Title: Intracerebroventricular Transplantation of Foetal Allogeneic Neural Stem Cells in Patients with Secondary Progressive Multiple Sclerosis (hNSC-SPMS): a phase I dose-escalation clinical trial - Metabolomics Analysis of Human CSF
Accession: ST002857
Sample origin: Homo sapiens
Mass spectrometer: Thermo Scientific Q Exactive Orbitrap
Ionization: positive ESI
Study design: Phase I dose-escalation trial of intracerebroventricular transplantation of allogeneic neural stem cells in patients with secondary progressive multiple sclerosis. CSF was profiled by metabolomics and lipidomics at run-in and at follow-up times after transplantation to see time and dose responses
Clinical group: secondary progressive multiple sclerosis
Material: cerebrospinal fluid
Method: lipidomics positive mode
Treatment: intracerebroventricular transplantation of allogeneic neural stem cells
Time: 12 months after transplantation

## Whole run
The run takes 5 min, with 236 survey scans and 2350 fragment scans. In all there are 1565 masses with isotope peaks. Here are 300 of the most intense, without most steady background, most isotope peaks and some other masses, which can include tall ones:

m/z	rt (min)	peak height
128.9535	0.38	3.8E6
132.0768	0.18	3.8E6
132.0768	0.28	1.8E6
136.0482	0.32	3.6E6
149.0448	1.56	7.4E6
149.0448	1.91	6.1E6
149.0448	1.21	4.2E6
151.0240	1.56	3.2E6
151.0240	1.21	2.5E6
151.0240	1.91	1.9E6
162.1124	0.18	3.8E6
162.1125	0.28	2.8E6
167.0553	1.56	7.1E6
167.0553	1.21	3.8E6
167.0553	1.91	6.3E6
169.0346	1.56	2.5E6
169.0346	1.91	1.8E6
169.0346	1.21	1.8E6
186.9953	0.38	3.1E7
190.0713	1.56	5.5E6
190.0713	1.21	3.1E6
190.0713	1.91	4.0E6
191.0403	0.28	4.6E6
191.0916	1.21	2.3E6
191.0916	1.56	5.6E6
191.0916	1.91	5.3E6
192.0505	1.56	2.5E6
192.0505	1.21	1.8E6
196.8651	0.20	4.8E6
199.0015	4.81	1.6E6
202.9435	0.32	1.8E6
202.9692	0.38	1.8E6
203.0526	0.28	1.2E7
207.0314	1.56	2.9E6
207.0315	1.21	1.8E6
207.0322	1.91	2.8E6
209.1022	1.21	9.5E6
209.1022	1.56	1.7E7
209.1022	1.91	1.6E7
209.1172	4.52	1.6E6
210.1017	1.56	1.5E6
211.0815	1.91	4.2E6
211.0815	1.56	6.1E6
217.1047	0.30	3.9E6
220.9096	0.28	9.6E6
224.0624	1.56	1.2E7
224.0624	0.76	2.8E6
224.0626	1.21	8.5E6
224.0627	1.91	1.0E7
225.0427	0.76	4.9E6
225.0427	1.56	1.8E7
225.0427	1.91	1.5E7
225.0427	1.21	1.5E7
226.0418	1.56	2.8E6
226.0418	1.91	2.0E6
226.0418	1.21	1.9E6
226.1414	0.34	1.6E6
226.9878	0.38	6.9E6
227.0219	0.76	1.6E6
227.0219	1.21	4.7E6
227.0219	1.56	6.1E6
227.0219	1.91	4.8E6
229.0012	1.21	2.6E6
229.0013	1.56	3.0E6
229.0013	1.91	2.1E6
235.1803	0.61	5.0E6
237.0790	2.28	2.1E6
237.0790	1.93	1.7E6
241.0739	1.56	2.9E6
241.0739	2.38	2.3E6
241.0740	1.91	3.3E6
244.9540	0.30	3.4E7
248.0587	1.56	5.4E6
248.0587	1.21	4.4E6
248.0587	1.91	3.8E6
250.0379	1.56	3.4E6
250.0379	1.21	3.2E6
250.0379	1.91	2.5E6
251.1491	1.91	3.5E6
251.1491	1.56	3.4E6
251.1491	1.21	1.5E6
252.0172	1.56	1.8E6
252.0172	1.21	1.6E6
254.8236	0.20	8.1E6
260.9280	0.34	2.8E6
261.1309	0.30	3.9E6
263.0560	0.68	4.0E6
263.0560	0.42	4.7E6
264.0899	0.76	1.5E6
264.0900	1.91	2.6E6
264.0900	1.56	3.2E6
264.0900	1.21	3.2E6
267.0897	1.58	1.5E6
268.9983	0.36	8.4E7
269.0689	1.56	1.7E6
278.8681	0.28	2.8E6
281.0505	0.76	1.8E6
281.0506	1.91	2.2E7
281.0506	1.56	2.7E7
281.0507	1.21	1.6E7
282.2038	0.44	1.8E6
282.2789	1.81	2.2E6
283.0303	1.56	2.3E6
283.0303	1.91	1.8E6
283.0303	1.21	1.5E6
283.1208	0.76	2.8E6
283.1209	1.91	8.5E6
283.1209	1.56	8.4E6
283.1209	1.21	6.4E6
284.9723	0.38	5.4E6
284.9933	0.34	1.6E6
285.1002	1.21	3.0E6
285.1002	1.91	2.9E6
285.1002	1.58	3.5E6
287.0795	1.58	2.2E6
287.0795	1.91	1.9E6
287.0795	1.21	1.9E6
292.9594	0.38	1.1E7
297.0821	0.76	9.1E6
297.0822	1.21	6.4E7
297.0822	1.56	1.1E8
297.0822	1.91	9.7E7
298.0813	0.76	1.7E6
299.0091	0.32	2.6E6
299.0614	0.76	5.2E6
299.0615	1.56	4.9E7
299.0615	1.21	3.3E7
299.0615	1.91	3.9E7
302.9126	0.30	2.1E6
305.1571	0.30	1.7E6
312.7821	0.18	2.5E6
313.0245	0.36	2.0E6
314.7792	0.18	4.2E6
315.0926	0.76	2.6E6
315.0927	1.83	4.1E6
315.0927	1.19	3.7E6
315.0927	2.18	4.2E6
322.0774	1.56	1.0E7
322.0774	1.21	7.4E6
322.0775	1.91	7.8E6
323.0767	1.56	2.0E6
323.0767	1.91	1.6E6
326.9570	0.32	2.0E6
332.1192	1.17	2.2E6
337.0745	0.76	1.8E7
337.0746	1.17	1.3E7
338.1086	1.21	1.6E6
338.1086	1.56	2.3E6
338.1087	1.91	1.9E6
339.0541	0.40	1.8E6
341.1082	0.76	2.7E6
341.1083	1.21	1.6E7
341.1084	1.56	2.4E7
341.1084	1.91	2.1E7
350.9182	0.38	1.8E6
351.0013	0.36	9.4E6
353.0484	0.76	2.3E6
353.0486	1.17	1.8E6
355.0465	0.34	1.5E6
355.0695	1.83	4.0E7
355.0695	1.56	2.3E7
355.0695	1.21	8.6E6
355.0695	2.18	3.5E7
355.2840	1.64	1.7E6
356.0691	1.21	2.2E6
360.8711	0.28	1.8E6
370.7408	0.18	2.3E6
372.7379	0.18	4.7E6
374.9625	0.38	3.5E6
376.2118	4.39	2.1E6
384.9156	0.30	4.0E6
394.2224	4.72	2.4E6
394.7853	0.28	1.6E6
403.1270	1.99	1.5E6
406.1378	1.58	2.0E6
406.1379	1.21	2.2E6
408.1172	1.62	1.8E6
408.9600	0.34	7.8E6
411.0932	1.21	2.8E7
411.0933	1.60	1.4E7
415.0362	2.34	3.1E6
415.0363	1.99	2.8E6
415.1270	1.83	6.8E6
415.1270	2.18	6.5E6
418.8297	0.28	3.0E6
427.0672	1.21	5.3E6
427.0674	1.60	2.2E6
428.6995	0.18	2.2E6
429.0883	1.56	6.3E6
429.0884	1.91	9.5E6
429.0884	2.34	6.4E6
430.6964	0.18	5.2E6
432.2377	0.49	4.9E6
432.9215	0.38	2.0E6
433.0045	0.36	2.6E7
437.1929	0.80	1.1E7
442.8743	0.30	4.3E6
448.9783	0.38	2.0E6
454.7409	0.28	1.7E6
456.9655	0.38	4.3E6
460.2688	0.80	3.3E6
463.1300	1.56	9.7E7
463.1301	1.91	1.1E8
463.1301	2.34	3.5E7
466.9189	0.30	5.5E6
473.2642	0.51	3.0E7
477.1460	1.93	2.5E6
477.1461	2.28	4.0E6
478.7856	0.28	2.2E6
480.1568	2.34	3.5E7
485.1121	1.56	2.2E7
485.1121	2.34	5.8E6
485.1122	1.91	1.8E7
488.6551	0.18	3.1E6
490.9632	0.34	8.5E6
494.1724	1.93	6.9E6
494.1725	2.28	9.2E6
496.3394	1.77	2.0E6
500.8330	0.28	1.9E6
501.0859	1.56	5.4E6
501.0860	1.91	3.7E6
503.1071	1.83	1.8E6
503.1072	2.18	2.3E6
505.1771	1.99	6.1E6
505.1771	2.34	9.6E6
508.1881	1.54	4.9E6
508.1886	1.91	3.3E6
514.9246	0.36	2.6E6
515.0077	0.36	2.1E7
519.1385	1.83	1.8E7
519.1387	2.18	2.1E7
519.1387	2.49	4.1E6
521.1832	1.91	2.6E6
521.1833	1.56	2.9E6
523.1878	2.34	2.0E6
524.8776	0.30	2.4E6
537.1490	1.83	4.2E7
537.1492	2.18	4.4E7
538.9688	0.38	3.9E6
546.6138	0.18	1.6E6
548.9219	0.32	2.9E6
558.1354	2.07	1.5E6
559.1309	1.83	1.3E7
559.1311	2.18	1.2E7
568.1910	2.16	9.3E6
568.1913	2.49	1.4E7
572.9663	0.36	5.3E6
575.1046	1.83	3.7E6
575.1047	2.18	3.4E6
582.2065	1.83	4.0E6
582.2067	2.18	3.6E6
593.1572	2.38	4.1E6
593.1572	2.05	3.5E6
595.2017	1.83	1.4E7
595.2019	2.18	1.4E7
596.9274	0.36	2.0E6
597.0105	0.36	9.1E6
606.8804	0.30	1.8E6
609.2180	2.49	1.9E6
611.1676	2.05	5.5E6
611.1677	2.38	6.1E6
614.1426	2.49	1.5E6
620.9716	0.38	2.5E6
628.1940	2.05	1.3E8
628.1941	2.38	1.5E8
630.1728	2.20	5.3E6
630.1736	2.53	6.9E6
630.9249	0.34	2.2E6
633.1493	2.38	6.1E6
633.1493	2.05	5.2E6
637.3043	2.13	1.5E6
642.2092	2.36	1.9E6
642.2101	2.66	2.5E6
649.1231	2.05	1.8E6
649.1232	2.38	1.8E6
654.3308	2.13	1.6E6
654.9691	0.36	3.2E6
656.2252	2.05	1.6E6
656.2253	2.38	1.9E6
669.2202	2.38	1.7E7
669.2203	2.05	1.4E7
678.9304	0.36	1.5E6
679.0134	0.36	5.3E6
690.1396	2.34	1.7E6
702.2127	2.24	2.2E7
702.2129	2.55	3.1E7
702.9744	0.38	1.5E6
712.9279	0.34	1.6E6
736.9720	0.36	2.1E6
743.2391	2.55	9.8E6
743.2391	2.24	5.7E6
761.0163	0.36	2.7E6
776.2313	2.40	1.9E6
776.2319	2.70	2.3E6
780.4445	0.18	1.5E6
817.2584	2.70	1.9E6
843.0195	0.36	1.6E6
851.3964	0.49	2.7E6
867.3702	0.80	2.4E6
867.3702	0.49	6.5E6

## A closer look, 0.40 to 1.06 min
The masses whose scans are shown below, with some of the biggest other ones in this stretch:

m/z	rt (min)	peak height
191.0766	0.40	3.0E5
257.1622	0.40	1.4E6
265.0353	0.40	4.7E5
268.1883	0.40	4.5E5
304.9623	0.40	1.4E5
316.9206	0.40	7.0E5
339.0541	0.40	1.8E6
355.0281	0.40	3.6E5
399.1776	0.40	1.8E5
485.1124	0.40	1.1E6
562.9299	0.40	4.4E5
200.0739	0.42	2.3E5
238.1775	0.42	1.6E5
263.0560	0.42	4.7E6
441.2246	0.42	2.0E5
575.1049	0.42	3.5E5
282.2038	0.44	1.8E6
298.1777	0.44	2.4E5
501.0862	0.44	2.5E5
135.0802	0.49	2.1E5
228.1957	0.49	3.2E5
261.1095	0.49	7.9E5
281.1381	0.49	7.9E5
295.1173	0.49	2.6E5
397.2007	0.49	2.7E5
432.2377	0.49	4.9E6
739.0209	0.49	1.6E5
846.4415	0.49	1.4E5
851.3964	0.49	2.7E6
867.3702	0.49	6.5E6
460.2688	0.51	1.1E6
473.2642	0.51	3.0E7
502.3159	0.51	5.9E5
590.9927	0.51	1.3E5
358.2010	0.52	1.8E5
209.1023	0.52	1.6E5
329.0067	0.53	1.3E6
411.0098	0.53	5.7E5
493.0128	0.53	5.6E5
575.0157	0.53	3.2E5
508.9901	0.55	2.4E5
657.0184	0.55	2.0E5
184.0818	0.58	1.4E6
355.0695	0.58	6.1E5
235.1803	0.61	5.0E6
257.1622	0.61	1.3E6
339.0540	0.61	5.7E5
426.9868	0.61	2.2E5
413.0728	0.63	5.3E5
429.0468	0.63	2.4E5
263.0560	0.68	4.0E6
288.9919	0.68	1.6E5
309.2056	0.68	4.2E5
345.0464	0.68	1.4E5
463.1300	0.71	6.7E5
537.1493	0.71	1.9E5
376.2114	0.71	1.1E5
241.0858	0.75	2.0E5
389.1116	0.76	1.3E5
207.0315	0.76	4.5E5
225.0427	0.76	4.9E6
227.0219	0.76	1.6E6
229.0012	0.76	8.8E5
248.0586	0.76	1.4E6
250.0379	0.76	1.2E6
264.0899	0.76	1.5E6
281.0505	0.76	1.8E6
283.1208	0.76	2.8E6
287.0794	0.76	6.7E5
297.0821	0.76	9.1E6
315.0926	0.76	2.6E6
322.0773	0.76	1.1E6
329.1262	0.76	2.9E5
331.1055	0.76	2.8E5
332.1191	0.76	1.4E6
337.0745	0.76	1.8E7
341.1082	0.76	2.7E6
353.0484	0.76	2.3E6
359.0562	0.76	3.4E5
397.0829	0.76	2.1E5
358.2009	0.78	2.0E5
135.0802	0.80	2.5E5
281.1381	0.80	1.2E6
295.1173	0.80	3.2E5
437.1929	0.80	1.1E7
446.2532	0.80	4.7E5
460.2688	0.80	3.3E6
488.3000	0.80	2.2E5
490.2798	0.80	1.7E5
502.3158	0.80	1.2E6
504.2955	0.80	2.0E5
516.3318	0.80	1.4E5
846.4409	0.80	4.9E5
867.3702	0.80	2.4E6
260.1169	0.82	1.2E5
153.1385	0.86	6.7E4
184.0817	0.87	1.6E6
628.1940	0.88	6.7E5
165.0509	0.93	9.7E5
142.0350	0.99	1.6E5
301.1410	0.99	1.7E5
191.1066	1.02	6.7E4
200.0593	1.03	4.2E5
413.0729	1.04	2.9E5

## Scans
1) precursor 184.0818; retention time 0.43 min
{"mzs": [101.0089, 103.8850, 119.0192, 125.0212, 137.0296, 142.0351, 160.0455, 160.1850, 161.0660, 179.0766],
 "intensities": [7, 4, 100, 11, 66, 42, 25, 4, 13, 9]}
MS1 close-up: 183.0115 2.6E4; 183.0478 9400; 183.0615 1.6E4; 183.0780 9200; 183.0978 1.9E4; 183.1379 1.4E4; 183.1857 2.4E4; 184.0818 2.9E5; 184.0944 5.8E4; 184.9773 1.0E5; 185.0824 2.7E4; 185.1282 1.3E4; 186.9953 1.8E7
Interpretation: Probably not a sample metabolite as such: magnesium adduct ion, MgC7H14NO3+.

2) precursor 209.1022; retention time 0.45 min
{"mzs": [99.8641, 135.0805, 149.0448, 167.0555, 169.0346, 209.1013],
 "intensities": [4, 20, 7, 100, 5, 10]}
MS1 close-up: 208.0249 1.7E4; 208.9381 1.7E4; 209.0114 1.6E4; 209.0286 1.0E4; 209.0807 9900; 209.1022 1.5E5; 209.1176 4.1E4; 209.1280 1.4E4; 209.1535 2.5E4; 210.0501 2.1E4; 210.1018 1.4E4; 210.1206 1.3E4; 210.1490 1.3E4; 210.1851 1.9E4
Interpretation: Ion formula probably C8H17O6+. The spectrum may be mixed.
Ranked candidates for C8H16O6 [M+H]+: propan-2-yl (2S,3R,4R)-2,3,4,5-tetrahydroxypentanoate, CC(C)OC(=O)C(O)C(O)C(O)CO, p=0.19; something else, p=0.81
Assigned peaks: 149.0448 = C5H9O5+ (loss of C3H8O); 167.0555 = C5H11O6+ (loss of C3H6); 209.1013 = precursor

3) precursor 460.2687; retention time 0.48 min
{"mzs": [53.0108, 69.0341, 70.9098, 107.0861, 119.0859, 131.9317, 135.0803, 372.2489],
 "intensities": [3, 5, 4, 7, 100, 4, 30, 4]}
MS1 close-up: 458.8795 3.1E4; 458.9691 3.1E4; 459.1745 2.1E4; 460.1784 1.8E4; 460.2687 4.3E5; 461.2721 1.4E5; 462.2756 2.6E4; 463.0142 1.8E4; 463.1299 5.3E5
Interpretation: Ion formula probably C26H38NO6+. A better scan would help confirm this.
Assigned peaks: 69.0341 = C4H5O+; 107.0861 = C8H11+; 119.0859 = C9H11+; 135.0803 = C9H11O+

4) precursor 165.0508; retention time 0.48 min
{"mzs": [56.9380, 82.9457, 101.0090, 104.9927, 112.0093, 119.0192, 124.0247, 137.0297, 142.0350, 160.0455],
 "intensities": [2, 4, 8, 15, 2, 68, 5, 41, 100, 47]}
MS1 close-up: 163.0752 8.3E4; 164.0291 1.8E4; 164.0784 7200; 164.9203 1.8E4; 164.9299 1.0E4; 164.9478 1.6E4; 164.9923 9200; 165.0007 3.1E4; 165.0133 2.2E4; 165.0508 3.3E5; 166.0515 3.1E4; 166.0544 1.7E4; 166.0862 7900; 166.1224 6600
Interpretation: Probably not a sample metabolite as such: magnesium adduct ion, MgC6H9N2O2+.

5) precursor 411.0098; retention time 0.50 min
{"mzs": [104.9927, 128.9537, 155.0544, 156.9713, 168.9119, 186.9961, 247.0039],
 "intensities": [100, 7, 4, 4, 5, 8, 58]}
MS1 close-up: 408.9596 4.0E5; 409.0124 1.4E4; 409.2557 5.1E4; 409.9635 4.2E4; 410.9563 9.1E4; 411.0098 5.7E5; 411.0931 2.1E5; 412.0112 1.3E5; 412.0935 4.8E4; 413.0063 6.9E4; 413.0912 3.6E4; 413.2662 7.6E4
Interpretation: Ranked ion formulas (unconfirmed): C10H13N4O10P2+, score 0.64. Top candidate: [M+H]+ of C10H12N4O10P2.

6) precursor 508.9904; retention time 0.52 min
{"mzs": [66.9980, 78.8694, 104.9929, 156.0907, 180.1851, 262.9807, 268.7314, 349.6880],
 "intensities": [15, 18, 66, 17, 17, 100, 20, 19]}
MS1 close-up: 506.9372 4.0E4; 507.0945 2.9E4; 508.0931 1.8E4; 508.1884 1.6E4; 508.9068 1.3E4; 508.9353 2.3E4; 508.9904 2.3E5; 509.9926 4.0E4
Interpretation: Reads as inorganic or metal-containing ion. A better scan would help confirm this.

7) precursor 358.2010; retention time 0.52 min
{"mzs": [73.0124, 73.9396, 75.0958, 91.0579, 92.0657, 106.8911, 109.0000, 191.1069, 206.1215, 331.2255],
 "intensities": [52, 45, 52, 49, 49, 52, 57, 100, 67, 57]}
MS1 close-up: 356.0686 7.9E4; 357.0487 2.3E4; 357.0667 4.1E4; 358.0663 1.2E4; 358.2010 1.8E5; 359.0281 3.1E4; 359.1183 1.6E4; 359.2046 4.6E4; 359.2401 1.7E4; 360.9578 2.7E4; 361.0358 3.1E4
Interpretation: Ion formula probably C21H28NO4+. Much of the strong signal is not assigned to this ion.

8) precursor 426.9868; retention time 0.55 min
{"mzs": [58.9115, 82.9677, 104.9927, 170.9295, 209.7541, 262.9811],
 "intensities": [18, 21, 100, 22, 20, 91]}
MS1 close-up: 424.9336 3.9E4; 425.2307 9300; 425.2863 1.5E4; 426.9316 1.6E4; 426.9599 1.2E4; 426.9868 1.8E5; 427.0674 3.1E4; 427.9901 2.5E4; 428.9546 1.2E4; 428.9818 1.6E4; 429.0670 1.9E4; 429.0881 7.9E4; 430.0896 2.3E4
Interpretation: Reads as inorganic or metal-containing ion.

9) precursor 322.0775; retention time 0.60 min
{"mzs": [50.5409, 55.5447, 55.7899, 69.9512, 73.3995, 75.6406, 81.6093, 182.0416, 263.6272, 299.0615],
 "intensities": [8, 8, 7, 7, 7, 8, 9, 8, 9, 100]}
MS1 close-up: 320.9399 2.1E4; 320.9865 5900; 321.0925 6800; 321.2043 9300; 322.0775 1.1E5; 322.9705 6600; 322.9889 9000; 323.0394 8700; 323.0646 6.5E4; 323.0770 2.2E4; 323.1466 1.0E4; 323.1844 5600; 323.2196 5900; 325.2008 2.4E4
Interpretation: Reads as siloxane background ion. A better scan would help confirm this.

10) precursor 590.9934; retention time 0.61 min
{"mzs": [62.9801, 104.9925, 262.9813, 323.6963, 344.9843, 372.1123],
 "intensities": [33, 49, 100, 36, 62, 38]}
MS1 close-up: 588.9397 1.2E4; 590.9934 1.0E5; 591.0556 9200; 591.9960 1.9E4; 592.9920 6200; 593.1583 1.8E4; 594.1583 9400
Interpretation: Reads as inorganic or metal-containing ion.

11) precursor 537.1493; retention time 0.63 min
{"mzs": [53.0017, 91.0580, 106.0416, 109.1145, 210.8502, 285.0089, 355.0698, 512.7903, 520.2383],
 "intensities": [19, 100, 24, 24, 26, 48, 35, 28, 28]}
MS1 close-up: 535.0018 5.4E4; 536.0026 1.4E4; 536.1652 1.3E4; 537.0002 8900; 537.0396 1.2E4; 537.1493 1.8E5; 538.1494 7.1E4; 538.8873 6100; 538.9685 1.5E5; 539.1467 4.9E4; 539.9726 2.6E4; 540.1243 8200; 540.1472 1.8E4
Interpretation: Reads as siloxane background ion. A better scan would help confirm this.

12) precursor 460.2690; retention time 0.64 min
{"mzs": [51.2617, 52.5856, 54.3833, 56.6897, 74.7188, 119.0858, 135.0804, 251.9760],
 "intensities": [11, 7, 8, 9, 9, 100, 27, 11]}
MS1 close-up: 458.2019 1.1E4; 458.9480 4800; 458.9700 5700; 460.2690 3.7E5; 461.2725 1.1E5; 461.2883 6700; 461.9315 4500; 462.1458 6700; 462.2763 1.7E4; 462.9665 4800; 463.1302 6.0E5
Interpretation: Ion formula probably C26H38NO6+. A better scan would help confirm this.
Assigned peaks: 119.0858 = C9H11+; 135.0804 = C9H11O+

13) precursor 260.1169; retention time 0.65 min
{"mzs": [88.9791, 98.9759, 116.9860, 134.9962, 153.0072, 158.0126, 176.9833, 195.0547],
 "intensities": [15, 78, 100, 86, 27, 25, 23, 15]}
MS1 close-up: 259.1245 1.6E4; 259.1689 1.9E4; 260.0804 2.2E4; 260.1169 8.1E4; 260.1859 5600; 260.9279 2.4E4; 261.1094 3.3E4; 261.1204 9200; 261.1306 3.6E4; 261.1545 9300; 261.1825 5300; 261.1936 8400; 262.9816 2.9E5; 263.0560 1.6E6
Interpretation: Probably not a sample metabolite as such: calcium adduct ion, CaC10H22NO4+.

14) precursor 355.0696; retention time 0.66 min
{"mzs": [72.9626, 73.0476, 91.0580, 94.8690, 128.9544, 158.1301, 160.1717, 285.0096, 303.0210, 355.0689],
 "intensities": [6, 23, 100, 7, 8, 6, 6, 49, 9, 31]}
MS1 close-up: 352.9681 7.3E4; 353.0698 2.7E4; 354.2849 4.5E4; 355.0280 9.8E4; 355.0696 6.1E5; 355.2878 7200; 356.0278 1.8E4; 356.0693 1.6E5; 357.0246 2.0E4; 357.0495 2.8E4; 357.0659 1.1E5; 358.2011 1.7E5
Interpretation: Reads as siloxane background ion.

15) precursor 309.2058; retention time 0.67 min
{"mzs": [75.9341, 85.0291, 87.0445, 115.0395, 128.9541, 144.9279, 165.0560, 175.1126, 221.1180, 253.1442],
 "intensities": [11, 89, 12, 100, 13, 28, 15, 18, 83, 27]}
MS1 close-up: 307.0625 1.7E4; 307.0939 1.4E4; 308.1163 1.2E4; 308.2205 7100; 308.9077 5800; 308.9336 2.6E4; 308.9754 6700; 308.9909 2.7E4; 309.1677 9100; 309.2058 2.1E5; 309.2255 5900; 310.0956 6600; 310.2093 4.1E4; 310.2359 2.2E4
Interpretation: Likely formula C18H28O4 ([M+H]+, ion C18H29O4+).
Assigned peaks: 85.0291 = C4H5O2+; 87.0445 = C4H7O2+; 115.0395 = C5H7O3+; 165.0560 = C9H9O3+; 175.1126 = C12H15O+; 221.1180 = C13H17O3+ (loss of C5H12O); 253.1442 = C14H21O4+ (loss of C4H8)

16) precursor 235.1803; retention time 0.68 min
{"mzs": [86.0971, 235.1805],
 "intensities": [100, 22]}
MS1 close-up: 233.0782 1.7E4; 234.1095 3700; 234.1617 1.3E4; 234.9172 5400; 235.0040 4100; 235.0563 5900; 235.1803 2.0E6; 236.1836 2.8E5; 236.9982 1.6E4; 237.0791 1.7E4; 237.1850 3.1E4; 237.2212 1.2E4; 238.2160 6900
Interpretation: Likely formula C14H22N2O ([M+H]+, ion C14H23N2O+). A better scan would help confirm this.
Assigned peaks: 86.0971 = C5H12N+; 235.1805 = precursor

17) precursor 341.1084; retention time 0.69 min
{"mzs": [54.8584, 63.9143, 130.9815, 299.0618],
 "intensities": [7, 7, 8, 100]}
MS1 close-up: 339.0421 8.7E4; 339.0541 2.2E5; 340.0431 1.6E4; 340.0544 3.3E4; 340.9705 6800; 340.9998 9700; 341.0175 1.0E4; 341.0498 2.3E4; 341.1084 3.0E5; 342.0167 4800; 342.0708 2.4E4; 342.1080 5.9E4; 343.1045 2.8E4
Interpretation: Ion formula probably C12H21O11+. A better scan would help confirm this.
Assigned peaks: 299.0618 = C9H15O11+ (loss of C3H6)

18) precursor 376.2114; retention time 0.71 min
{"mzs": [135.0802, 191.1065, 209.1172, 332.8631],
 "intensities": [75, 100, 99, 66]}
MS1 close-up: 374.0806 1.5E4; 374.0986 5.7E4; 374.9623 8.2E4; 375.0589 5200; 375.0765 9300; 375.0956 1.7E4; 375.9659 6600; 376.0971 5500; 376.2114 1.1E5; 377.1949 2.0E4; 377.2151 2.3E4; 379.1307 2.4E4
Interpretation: [M+NH4]+ of C21H26O5, probably Bisphenol A (2,3-dihydroxypropyl) glycidyl ether, CC(C)(c1ccc(OCC(O)CO)cc1)c1ccc(OCC2CO2)cc1. Likely class: Benzene and substituted derivatives.
Ranked candidates for C21H26O5 [M+NH4]+: Bisphenol A (2,3-dihydroxypropyl) glycidyl ether, CC(C)(c1ccc(OCC(O)CO)cc1)c1ccc(OCC2CO2)cc1, p=0.81; COC(O)COc1ccc(C(C)(C)c2ccc(OCC3CO3)cc2)cc1, p=0.10; something else, p=0.09
Assigned peaks: 135.0802 = C9H11O+; 191.1065 = C12H15O2+ from *C(C)(C)c1ccc(OCC2CO2)cc1; 209.1172 = C12H17O3+ from *C(C)(C)c1ccc(OCC(O)CO)cc1

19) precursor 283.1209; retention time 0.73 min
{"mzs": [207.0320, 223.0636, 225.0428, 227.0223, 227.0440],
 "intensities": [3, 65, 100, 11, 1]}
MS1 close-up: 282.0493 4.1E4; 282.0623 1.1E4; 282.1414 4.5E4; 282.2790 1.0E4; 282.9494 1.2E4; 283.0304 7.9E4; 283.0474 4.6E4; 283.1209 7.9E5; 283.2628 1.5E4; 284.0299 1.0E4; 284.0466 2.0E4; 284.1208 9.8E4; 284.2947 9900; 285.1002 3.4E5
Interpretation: Reads as siloxane background ion.

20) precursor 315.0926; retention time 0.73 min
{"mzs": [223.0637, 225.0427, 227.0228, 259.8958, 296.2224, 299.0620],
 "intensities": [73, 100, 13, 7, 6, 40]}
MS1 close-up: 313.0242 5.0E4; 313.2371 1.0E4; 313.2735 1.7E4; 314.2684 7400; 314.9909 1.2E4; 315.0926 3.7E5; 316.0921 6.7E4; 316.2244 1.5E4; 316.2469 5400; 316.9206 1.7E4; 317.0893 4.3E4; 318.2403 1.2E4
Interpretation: Reads as siloxane background ion.

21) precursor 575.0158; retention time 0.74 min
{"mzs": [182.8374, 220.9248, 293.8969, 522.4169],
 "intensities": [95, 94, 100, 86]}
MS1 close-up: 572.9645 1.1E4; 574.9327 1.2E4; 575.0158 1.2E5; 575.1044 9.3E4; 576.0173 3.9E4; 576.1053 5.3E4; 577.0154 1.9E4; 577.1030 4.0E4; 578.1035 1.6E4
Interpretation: Reads as inorganic or metal-containing ion.

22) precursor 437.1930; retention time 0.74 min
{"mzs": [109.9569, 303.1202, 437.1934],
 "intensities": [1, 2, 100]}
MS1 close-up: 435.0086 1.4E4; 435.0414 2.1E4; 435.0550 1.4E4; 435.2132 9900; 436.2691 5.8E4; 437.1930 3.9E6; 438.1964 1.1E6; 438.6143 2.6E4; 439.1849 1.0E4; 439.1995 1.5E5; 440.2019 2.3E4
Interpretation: Composition C24H30NaO6+; not identified further. A better scan would help confirm this.
Ranked candidates for C24H30O6 [M+Na]+: Eplerenone, COC(=O)C1CC2=CC(=O)CCC2(C)C23OC2CC2(C)C(CCC24CCC(=O)O4)C13, p=0.09; CCc1ccc(C2OC3COC(c4ccc(CC)cc4)OC3C(C(O)CO)O2)cc1, p=0.03; something else, p=0.88
Assigned peaks: 303.1202 = C15H20NaO5+; 437.1934 = precursor

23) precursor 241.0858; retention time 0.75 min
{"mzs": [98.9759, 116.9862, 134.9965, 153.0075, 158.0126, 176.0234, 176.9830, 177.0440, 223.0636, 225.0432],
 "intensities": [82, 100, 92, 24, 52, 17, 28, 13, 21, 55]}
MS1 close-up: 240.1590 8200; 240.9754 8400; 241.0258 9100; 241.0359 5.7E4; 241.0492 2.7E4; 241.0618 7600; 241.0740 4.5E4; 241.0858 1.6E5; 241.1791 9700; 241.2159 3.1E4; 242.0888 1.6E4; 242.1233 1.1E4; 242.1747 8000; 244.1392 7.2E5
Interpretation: Probably not a sample metabolite as such: calcium adduct ion, CaC9H17N2O3+. The spectrum may be mixed.

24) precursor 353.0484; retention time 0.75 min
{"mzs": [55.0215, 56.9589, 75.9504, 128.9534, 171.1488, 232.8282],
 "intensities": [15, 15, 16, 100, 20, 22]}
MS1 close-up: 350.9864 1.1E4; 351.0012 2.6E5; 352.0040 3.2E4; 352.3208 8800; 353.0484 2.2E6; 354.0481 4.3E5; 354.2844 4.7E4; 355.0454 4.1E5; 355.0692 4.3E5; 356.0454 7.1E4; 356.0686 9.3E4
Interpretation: Reads as inorganic or metal-containing ion.

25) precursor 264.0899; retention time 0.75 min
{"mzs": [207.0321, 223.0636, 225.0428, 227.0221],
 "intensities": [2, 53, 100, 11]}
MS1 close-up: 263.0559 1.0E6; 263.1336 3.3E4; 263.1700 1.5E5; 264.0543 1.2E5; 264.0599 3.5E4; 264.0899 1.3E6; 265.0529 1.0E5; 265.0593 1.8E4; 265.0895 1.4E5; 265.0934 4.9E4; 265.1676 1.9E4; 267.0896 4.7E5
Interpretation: Reads as siloxane background ion.

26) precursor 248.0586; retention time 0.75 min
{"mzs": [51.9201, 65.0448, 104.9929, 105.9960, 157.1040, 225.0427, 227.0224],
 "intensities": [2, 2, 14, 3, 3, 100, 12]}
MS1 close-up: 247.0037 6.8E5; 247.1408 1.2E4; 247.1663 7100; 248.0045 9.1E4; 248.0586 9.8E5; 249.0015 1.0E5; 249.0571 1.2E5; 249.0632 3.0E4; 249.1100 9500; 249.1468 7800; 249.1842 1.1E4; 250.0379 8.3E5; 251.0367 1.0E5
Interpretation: Reads as siloxane background ion.

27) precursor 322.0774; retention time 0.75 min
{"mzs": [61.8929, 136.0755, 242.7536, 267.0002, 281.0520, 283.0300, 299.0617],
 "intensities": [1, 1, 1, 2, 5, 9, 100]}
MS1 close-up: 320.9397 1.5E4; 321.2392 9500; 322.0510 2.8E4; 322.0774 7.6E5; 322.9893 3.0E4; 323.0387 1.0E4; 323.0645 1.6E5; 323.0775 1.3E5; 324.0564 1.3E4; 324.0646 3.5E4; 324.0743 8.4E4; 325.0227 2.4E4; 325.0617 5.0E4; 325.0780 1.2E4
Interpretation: Reads as siloxane background ion.

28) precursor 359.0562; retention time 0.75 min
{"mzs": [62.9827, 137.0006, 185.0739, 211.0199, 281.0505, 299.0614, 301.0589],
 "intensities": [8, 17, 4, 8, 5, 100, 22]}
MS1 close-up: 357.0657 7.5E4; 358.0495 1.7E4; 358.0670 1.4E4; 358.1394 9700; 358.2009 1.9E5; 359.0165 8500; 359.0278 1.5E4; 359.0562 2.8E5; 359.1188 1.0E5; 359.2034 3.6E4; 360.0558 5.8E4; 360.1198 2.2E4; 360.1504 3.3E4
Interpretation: Reads as siloxane background ion.

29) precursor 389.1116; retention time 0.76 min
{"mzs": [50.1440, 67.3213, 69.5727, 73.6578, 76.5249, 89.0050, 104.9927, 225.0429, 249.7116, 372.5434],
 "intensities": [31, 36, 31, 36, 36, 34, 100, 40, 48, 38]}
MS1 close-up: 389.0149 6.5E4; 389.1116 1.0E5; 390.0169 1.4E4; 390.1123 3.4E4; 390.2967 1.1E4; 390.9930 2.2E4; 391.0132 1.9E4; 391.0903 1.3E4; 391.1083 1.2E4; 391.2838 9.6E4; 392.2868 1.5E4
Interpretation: Ion formula probably C20H18N2NaO5+. Much of the strong signal is not assigned to this ion.

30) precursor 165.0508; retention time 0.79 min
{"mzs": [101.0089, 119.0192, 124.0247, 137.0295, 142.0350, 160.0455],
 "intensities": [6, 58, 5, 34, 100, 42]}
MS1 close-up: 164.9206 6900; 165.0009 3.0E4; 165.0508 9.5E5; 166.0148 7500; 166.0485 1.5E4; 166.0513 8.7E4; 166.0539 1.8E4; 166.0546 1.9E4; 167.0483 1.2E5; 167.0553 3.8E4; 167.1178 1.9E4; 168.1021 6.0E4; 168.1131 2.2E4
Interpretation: Probably not a sample metabolite as such: magnesium adduct ion, MgC6H9N2O2+.

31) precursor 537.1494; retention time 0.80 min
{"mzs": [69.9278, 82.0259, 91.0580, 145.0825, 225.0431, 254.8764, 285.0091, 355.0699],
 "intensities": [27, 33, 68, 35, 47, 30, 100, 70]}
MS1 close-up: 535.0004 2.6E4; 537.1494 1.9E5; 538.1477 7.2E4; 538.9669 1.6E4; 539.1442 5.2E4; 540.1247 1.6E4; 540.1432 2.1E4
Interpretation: Reads as siloxane background ion. A better scan would help confirm this.

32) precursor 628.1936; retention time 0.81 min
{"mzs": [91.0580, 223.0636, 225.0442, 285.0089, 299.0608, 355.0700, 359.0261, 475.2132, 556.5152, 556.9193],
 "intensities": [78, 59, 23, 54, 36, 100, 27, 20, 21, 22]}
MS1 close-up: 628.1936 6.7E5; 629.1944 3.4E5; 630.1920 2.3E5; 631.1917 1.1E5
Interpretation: Reads as siloxane background ion.

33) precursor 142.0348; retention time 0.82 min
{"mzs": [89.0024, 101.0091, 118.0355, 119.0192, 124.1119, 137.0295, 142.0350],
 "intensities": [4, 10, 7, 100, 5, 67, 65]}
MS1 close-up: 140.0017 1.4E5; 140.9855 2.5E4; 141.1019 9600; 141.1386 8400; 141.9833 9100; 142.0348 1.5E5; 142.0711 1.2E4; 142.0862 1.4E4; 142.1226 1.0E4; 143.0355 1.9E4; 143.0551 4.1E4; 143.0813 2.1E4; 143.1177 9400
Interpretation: Probably not a sample metabolite as such: magnesium adduct ion, MgC4H8NO3+.

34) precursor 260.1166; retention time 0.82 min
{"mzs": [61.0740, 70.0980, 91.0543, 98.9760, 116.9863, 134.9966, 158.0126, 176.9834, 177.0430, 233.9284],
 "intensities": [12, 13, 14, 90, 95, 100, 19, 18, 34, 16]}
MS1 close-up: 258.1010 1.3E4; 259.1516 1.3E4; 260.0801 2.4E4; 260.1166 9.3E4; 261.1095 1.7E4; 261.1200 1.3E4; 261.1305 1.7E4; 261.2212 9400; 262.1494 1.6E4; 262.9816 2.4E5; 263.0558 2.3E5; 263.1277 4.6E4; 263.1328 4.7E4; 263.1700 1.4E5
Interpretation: Probably not a sample metabolite as such: calcium adduct ion, CaC10H22NO4+.

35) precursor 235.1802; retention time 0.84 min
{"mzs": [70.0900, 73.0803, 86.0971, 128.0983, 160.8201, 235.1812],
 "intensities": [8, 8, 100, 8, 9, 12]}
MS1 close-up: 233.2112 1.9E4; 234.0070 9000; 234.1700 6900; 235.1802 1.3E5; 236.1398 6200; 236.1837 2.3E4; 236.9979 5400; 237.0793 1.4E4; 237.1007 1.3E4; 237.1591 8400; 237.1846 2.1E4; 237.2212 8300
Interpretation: Ion formula probably C14H23N2O+.
Assigned peaks: 86.0971 = C5H12N+; 235.1812 = precursor

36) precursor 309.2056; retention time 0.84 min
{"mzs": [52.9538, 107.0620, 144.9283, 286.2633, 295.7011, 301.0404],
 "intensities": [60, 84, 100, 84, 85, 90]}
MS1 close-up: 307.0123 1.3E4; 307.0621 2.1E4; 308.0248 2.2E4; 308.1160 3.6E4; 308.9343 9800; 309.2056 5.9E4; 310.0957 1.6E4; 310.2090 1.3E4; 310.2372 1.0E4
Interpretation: Ion formula probably C18H29O4+. A better scan would help confirm this. Much of the strong signal is not assigned to this ion.

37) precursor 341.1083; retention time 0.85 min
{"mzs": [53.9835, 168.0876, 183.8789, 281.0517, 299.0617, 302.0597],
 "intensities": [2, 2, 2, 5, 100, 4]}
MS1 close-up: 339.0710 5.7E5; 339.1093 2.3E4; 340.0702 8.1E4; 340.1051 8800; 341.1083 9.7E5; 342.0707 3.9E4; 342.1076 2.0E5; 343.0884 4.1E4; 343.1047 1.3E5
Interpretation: Reads as siloxane background ion.

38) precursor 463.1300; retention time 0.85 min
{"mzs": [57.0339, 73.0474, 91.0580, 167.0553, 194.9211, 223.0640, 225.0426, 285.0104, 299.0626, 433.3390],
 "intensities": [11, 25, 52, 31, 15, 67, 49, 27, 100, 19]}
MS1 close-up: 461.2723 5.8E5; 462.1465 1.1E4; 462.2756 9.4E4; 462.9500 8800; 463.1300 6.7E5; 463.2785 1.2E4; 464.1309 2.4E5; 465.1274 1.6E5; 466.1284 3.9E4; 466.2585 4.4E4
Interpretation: Reads as siloxane background ion.

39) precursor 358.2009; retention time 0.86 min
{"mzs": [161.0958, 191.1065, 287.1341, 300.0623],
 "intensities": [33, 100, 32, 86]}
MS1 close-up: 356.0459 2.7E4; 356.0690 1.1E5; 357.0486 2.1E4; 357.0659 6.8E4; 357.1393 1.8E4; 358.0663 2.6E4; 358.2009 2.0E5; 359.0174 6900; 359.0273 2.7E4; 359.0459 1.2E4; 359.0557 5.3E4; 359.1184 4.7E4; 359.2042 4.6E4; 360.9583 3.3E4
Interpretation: Likely Bisphenol A diglycidyl ether, CC(C)(c1ccc(OCC2CO2)cc1)c1ccc(OCC2CO2)cc1 or a close isomer (C21H24O4, [M+NH4]+).
Ranked candidates for C21H24O4 [M+NH4]+: Bisphenol A diglycidyl ether, CC(C)(c1ccc(OCC2CO2)cc1)c1ccc(OCC2CO2)cc1, p=0.48; something else, p=0.52
Assigned peaks: 161.0958 = C11H13O+; 191.1065 = C12H15O2+

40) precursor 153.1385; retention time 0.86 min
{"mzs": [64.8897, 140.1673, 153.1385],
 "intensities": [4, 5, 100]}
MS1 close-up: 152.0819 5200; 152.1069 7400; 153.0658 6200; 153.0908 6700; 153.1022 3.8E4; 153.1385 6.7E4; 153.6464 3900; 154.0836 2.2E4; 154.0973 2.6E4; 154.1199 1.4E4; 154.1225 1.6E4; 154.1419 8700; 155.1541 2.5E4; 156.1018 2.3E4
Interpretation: Ion formula probably C9H17N2+. A better scan would help confirm this.

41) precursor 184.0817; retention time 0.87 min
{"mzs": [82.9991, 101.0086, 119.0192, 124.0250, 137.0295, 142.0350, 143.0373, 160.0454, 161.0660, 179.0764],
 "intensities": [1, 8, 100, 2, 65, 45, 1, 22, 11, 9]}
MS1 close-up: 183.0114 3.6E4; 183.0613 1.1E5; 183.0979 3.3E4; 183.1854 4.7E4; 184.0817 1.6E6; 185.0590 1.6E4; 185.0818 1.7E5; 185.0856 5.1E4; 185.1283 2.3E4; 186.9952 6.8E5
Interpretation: Probably not a sample metabolite as such: magnesium adduct ion, MgC7H14NO3+.

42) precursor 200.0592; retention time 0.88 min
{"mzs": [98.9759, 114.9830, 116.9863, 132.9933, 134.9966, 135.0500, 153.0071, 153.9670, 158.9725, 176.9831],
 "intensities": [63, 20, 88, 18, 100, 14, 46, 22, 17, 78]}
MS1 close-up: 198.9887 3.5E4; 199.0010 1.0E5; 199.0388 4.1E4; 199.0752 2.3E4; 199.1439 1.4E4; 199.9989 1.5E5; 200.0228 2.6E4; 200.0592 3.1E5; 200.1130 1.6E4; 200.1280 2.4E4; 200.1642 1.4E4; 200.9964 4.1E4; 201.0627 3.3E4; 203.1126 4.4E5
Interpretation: Probably not a sample metabolite as such: calcium adduct ion, CaC8H13N2Na+.

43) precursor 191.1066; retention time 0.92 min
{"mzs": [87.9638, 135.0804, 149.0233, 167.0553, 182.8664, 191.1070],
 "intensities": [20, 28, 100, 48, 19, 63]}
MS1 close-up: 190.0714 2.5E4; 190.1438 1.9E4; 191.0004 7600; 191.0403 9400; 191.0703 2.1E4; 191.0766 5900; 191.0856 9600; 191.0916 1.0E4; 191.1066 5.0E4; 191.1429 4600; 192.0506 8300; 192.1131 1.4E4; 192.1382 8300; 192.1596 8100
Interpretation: Composition C12H15O2+; not identified further. This ion alone may not settle the call. Much of the strong signal is not assigned to this ion. The spectrum may be mixed.

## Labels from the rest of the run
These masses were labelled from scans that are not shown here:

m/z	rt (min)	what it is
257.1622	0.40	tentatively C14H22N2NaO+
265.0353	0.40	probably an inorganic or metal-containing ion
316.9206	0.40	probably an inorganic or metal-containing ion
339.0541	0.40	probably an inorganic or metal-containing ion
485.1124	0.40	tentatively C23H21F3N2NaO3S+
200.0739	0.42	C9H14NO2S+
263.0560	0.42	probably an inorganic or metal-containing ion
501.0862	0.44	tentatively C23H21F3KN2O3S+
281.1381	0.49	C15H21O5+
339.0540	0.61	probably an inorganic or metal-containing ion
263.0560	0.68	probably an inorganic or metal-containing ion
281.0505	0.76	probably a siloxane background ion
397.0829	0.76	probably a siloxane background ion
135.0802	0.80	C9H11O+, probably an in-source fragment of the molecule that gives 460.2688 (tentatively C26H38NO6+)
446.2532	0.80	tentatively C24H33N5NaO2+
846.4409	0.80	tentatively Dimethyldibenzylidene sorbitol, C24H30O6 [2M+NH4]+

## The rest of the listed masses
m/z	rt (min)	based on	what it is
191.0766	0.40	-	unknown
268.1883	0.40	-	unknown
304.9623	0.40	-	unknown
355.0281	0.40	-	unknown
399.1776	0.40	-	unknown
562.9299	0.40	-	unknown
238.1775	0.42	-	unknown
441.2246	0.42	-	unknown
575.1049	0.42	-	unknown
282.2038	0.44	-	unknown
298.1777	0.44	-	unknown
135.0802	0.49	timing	probably an in-source fragment of the molecule that gives 460.2688 (tentatively C26H38NO6+)
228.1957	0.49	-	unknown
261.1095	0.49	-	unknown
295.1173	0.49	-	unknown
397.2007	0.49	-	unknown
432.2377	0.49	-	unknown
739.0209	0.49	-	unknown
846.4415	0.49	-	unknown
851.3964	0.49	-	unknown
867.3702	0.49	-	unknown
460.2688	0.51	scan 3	tentatively C26H38NO6+
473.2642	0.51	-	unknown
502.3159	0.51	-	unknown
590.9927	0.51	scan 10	probably an inorganic or metal-containing ion
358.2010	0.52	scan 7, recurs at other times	tentatively C21H28NO4+ (the spectrum may be mixed) (perhaps background, or a peak's tail)
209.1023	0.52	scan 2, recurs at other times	tentatively C8H17O6+ (the spectrum may be mixed) (perhaps background, or a peak's tail)
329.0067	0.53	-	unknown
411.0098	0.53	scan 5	unknown
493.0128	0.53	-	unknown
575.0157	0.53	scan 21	probably an inorganic or metal-containing ion
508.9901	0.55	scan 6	probably an inorganic or metal-containing ion
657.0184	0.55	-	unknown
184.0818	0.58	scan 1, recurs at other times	probably a magnesium adduct ion (perhaps background, or a peak's tail)
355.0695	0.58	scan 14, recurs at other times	probably a siloxane background ion (perhaps background, or a peak's tail)
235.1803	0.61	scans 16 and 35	probably C14H22N2O [M+H]+
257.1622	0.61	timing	probably [M+Na]+ of the molecule that gives 235.1803 (C14H22N2O)
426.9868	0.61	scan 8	probably an inorganic or metal-containing ion
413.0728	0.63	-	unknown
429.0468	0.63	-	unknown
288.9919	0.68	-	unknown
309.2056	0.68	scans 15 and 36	probably C18H28O4 [M+H]+
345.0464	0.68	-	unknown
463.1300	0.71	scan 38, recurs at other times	probably a siloxane background ion (perhaps background, or a peak's tail)
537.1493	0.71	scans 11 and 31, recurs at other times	probably a siloxane background ion (perhaps background, or a peak's tail)
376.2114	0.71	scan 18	likely Bisphenol A (2,3-dihydroxypropyl) glycidyl ether, C21H26O5 [M+NH4]+, usually a lab contaminant
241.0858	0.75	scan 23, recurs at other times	probably a calcium adduct ion (perhaps background, or a peak's tail)
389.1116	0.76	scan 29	tentatively C20H18N2NaO5+ (the spectrum may be mixed)
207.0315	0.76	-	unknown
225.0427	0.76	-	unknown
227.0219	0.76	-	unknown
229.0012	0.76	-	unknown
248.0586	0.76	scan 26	probably a siloxane background ion
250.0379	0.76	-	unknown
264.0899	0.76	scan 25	probably a siloxane background ion
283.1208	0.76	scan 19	probably a siloxane background ion
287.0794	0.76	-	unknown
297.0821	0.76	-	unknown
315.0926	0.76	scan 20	probably a siloxane background ion
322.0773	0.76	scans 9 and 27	probably a siloxane background ion
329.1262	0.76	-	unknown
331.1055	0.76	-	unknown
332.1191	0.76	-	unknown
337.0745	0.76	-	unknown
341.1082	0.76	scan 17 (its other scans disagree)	tentatively C12H21O11+
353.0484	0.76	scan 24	probably an inorganic or metal-containing ion
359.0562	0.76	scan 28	probably a siloxane background ion
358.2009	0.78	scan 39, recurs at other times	likely Bisphenol A diglycidyl ether or an isomer, C21H24O4 [M+NH4]+, usually a lab contaminant (perhaps background, or a peak's tail)
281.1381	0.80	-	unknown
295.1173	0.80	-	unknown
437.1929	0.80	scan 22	probably C24H30NaO6+
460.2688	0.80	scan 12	tentatively C26H38NO6+
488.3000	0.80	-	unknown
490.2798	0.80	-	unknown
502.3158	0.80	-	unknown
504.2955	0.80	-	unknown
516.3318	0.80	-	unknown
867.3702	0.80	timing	probably [2M+K]+ of the molecule that gives 846.4409 (tentatively Dimethyldibenzylidene sorbitol)
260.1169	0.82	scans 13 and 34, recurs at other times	probably a calcium adduct ion (perhaps background, or a peak's tail)
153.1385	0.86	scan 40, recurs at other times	tentatively C9H17N2+ (perhaps background, or a peak's tail)
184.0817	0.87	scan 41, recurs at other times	probably a magnesium adduct ion (perhaps background, or a peak's tail)
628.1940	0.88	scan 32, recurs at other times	probably a siloxane background ion (perhaps background, or a peak's tail)
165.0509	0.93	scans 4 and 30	probably a magnesium adduct ion
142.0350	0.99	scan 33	probably a magnesium adduct ion
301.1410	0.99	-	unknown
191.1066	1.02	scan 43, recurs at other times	probably C12H15O2+ (the spectrum may be mixed) (perhaps background, or a peak's tail)
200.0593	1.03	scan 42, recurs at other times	probably a calcium adduct ion (perhaps background, or a peak's tail)
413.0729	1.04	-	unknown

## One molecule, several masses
- At 0.61 min, 2 masses probably come from one molecule, C14H22N2O: 235.1803 [M+H]+ and 257.1622 [M+Na]+.
- At 0.80 min, 2 masses probably come from one molecule, tentatively Dimethyldibenzylidene sorbitol (C24H30O6): 846.4409 [2M+NH4]+ and 867.3702 [2M+K]+.